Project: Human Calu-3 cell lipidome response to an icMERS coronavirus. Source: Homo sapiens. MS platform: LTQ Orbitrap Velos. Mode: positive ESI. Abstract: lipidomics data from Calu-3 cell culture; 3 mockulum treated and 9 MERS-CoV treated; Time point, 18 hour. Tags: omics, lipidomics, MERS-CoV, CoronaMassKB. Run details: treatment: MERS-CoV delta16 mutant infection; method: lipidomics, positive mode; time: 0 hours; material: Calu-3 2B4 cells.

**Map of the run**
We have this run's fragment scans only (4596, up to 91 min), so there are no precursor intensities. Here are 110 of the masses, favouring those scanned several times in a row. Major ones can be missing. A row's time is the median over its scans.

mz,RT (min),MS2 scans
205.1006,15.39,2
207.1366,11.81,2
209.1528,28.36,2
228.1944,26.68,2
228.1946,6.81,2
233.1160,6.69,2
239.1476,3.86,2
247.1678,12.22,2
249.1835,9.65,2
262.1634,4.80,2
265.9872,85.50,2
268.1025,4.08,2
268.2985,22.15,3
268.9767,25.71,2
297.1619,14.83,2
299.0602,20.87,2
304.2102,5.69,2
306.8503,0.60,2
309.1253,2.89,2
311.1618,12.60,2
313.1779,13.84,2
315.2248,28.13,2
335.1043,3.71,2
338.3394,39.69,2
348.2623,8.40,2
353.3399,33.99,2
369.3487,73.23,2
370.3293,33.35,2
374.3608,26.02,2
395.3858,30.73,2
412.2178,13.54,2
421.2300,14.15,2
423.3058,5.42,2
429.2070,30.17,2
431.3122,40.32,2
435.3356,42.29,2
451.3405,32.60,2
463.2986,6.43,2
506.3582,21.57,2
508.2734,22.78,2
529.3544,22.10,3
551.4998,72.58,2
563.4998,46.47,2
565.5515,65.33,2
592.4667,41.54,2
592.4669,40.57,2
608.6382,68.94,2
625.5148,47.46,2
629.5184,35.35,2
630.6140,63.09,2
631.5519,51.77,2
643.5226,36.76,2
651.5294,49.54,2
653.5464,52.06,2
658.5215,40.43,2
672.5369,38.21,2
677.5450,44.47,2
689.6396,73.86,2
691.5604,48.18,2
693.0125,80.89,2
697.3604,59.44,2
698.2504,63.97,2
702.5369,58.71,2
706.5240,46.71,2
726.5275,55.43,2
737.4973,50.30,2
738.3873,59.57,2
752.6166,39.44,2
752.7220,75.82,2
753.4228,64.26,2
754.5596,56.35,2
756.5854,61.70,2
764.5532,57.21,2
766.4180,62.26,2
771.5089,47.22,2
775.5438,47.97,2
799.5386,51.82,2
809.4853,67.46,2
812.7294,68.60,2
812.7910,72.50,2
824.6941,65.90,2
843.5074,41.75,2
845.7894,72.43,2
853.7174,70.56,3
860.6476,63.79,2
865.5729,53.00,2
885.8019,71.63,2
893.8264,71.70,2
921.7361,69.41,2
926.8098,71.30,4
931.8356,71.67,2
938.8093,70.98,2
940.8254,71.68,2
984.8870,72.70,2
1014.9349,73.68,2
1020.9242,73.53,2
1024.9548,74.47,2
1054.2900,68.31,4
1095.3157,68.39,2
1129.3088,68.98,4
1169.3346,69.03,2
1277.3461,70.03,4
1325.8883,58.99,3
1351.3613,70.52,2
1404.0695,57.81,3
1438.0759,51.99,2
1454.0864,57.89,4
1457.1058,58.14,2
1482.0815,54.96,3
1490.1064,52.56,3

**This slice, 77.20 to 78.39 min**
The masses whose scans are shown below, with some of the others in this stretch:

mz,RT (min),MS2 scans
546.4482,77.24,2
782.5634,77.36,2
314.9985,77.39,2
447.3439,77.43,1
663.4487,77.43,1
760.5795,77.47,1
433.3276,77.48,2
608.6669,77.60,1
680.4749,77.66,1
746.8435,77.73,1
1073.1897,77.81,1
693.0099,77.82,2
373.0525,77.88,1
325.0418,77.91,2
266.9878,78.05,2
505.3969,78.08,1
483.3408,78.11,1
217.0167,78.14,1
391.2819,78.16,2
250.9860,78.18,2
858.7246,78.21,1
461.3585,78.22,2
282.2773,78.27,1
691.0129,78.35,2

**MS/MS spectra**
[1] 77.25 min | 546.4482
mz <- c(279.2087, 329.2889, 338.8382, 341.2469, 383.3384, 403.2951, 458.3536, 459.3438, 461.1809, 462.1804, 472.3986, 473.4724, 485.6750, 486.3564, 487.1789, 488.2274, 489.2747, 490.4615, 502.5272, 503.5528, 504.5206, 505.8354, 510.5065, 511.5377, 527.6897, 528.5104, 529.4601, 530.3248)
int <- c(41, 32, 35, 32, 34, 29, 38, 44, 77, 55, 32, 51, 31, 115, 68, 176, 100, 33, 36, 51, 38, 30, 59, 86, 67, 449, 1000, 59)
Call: Best ion formula, uncertain: C34H60NO4+. This scan alone may not settle the call. Some main peaks are unassigned, so the spectrum may be mixed.

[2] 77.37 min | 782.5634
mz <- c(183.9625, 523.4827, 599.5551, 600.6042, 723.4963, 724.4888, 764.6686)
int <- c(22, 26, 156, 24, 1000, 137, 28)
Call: Ion formula C42H82NNaO8P+; adduct and structure open. This scan alone may not settle the call.

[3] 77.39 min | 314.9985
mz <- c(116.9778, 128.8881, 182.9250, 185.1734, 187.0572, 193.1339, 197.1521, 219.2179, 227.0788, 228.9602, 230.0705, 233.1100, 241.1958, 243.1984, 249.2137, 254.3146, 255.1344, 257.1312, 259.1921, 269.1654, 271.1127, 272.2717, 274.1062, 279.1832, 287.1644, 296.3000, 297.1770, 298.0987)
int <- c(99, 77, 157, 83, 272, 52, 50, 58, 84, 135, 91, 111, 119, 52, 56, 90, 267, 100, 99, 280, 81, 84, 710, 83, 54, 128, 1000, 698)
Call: Likely inorganic or metal-containing ion. This scan alone may not settle the call.

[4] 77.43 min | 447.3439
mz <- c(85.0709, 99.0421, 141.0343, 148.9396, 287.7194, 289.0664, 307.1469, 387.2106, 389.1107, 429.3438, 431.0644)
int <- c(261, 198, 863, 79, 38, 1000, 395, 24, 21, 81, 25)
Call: Best ion formula, uncertain: C28H47O4+. This scan alone may not settle the call. Some main peaks are unassigned, so the spectrum may be mixed.

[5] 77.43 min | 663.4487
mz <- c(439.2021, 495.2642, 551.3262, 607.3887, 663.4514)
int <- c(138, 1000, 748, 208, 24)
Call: Neutral losses: C4H8 to 607.3887. Assigned ions: 551.3262 C34H48O4P+, 495.2642 C30H40O4P+. Tentatively Tris(2,4-di-tert-butylphenyl)phosphate, CC(C)(C)c1ccc(OP(=O)(Oc2ccc(C(C)(C)C)cc2C(C)(C)C)Oc2ccc(C(C)(C)C)cc2C(C)(C)C)c(C(C)(C)C)c1 (C42H63O4P, [M+H]+). Likely class: Organic phosphoric acids and derivatives.
Chance of each structure for C42H63O4P [M+H]+: Tris(2,4-di-tert-butylphenyl)phosphate, CC(C)(C)c1ccc(OP(=O)(Oc2ccc(C(C)(C)C)cc2C(C)(C)C)Oc2ccc(C(C)(C)C)cc2C(C)(C)C)c(C(C)(C)C)c1, p=0.54 | tris(3,5-ditert-butylphenyl) phosphate, CC(C)(C)c1cc(OP(=O)(Oc2cc(C(C)(C)C)cc(C(C)(C)C)c2)Oc2cc(C(C)(C)C)cc(C(C)(C)C)c2)cc(C(C)(C)C)c1, p=0.04 | other, p=0.42

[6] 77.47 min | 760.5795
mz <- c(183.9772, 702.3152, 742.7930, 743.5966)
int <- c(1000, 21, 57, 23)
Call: Ion formula C42H83NO8P+; adduct and structure open. Likely class: Glycerophospholipids. This scan alone may not settle the call.

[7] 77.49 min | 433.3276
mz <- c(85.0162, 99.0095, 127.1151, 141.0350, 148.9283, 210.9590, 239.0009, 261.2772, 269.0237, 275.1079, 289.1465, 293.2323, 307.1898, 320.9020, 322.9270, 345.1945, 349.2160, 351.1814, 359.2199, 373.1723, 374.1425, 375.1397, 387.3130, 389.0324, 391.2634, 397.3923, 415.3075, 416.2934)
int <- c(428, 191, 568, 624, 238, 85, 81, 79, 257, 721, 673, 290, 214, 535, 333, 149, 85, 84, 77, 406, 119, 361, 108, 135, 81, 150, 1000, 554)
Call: Best ion formula, uncertain: C27H45O4+. This scan alone may not settle the call. Some main peaks are unassigned, so the spectrum may be mixed.

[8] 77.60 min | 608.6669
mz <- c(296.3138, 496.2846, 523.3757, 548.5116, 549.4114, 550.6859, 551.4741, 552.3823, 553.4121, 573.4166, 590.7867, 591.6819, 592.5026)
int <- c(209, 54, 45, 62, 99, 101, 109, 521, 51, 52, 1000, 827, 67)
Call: Best ion formula, uncertain: C41H86NO+. This scan alone may not settle the call.

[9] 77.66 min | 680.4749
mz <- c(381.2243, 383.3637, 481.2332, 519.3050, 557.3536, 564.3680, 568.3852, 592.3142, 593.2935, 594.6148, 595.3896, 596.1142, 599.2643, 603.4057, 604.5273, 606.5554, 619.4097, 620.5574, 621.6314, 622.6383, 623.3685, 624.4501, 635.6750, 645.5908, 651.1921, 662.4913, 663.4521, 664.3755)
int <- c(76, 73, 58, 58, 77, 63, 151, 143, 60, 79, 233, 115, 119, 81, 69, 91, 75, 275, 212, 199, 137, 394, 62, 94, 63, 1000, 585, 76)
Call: Neutral losses: NH3 to 663.4521. Best ion formula, uncertain: C42H67NO4P+. Another ion of the same compound would help confirm this.

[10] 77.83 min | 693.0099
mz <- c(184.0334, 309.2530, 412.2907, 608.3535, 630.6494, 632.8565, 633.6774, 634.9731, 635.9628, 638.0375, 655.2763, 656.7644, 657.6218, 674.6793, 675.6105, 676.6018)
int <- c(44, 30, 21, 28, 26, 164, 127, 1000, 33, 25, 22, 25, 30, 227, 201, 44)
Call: Likely inorganic or metal-containing ion.

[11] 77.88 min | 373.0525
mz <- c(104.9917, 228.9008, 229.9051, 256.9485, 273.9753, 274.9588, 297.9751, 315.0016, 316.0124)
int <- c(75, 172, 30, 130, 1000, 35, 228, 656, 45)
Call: Likely inorganic or metal-containing ion.

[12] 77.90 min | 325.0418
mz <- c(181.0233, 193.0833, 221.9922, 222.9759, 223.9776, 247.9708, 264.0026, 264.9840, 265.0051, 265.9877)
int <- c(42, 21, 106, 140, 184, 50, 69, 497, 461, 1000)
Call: Reads as calcium adduct ion (CaC16H15NO2S+).

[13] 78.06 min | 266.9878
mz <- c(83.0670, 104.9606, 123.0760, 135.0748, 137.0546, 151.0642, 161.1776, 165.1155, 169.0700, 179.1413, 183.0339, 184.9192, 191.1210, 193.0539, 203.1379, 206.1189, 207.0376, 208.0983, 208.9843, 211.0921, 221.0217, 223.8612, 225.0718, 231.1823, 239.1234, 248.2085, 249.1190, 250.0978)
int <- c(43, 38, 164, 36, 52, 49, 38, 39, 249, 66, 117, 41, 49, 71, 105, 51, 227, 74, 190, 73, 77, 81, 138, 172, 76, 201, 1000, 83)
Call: Likely inorganic or metal-containing ion. This scan alone may not settle the call.

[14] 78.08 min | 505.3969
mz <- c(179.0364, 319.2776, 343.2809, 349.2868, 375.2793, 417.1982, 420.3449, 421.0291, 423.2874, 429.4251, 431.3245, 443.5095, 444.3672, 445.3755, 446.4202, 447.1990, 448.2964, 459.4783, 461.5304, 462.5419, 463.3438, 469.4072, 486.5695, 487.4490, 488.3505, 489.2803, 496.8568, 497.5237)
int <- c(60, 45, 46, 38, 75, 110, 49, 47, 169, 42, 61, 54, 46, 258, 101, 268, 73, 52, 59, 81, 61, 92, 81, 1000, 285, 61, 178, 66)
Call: Best ion formula, uncertain: C30H53N2O4+. This scan alone may not settle the call.

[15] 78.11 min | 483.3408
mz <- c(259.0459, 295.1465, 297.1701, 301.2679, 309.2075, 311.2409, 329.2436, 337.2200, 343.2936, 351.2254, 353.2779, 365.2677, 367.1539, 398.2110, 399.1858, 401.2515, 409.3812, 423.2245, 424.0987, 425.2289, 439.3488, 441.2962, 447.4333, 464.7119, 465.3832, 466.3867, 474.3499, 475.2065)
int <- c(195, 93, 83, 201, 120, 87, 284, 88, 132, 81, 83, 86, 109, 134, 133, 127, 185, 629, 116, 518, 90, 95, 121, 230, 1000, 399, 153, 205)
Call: Best ion formula, uncertain: C29H48NaO4+. This scan alone may not settle the call.

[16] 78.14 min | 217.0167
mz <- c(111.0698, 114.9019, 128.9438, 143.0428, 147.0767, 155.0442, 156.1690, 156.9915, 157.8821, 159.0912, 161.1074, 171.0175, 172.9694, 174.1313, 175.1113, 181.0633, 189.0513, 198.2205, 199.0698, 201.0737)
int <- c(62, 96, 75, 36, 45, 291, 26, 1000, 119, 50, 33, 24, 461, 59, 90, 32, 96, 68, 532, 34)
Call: No confident formula. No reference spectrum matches.

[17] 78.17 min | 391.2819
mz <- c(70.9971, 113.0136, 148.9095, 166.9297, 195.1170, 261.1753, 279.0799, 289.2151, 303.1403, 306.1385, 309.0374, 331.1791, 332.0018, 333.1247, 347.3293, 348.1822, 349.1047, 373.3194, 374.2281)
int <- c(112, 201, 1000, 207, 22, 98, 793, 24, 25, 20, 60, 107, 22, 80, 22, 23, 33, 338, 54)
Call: Best ion formula, uncertain: C24H39O4+. This scan alone may not settle the call. Some main peaks are unassigned, so the spectrum may be mixed.

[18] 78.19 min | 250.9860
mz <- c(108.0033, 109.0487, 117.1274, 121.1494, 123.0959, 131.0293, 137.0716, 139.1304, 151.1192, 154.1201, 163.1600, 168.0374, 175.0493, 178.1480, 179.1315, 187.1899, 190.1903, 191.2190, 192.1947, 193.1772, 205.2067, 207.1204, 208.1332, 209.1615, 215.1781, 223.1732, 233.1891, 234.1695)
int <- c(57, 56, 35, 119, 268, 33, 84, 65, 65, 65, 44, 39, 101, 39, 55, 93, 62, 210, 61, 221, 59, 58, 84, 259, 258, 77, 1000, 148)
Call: Likely inorganic or metal-containing ion. This scan alone may not settle the call.

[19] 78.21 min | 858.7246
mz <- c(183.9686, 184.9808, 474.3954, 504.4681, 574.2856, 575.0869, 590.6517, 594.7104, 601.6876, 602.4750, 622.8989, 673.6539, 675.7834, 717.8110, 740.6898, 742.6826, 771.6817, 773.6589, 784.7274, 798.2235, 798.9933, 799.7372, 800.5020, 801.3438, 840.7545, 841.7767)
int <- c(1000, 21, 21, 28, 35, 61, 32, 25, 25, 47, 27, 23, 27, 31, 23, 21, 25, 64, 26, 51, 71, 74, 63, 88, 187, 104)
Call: Best ion formula, uncertain: C50H101NO7P+. Another ion of the same compound would help confirm this. Some main peaks are unassigned, so the spectrum may be mixed.

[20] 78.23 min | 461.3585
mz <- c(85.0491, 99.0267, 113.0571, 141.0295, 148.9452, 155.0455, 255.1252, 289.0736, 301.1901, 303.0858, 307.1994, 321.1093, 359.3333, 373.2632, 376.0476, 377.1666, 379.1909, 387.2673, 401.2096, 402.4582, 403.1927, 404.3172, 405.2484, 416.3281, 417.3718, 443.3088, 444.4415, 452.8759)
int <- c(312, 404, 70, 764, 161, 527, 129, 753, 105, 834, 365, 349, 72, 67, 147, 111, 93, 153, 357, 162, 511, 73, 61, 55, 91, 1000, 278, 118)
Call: Best ion formula, uncertain: C29H49O4+. This scan alone may not settle the call. Some main peaks are unassigned, so the spectrum may be mixed.

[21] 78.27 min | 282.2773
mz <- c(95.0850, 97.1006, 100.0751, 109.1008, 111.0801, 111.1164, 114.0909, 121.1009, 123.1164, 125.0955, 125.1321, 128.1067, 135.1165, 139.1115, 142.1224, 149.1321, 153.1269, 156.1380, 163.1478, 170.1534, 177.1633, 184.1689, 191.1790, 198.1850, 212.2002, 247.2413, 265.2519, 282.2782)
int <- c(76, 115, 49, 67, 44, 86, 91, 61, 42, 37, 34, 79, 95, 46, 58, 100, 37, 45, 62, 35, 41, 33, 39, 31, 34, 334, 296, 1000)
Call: Neutral losses: NH3 to 265.2519, H2O + NH3 to 247.2413. A weak lead: FA 18:1 amide, C18H35NO, [M+H]+.

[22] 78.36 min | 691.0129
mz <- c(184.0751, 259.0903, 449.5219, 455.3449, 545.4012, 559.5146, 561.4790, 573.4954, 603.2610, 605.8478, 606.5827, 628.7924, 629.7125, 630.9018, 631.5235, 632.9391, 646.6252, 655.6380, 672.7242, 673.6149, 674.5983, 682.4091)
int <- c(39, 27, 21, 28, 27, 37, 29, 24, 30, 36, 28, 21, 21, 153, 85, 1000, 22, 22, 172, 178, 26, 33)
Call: Likely inorganic or metal-containing ion.

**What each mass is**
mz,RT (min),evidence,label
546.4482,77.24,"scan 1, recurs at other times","tentatively C34H60NO4+ (the spectrum may be mixed) (perhaps background, or a peak's tail)"
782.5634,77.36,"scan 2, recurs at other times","probably C42H82NNaO8P+ (perhaps background, or a peak's tail)"
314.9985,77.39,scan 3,probably an inorganic or metal-containing ion
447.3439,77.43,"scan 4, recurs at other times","tentatively C28H47O4+ (the spectrum may be mixed) (perhaps background, or a peak's tail)"
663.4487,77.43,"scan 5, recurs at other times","tentatively Tris(2,4-di-tert-butylphenyl)phosphate, C42H63O4P [M+H]+, usually a lab contaminant (perhaps background, or a peak's tail)"
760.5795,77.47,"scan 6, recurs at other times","probably C42H83NO8P+ (perhaps background, or a peak's tail)"
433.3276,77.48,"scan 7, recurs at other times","tentatively C27H45O4+ (the spectrum may be mixed) (perhaps background, or a peak's tail)"
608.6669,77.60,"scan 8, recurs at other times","tentatively C41H86NO+ (perhaps background, or a peak's tail)"
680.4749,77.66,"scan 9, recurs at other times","tentatively C42H67NO4P+ (perhaps background, or a peak's tail)"
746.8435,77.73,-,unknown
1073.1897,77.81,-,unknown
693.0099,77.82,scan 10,probably an inorganic or metal-containing ion
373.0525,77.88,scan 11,probably an inorganic or metal-containing ion
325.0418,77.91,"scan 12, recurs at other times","probably a calcium adduct ion (perhaps background, or a peak's tail)"
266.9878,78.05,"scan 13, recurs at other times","probably an inorganic or metal-containing ion (perhaps background, or a peak's tail)"
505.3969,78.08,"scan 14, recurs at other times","tentatively C30H53N2O4+ (perhaps background, or a peak's tail)"
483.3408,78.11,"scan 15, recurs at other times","tentatively C29H48NaO4+ (perhaps background, or a peak's tail)"
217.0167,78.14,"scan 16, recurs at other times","unknown (perhaps background, or a peak's tail)"
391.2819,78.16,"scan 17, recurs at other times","tentatively C24H39O4+ (the spectrum may be mixed) (perhaps background, or a peak's tail)"
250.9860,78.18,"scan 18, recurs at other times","probably an inorganic or metal-containing ion (perhaps background, or a peak's tail)"
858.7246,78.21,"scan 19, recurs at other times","tentatively C50H101NO7P+ (the spectrum may be mixed) (perhaps background, or a peak's tail)"
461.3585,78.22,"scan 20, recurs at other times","tentatively C29H49O4+ (the spectrum may be mixed) (perhaps background, or a peak's tail)"
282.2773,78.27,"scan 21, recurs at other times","tentatively FA 18:1 amide, C18H35NO [M+H]+, usually a lab contaminant (perhaps background, or a peak's tail)"
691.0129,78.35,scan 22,probably an inorganic or metal-containing ion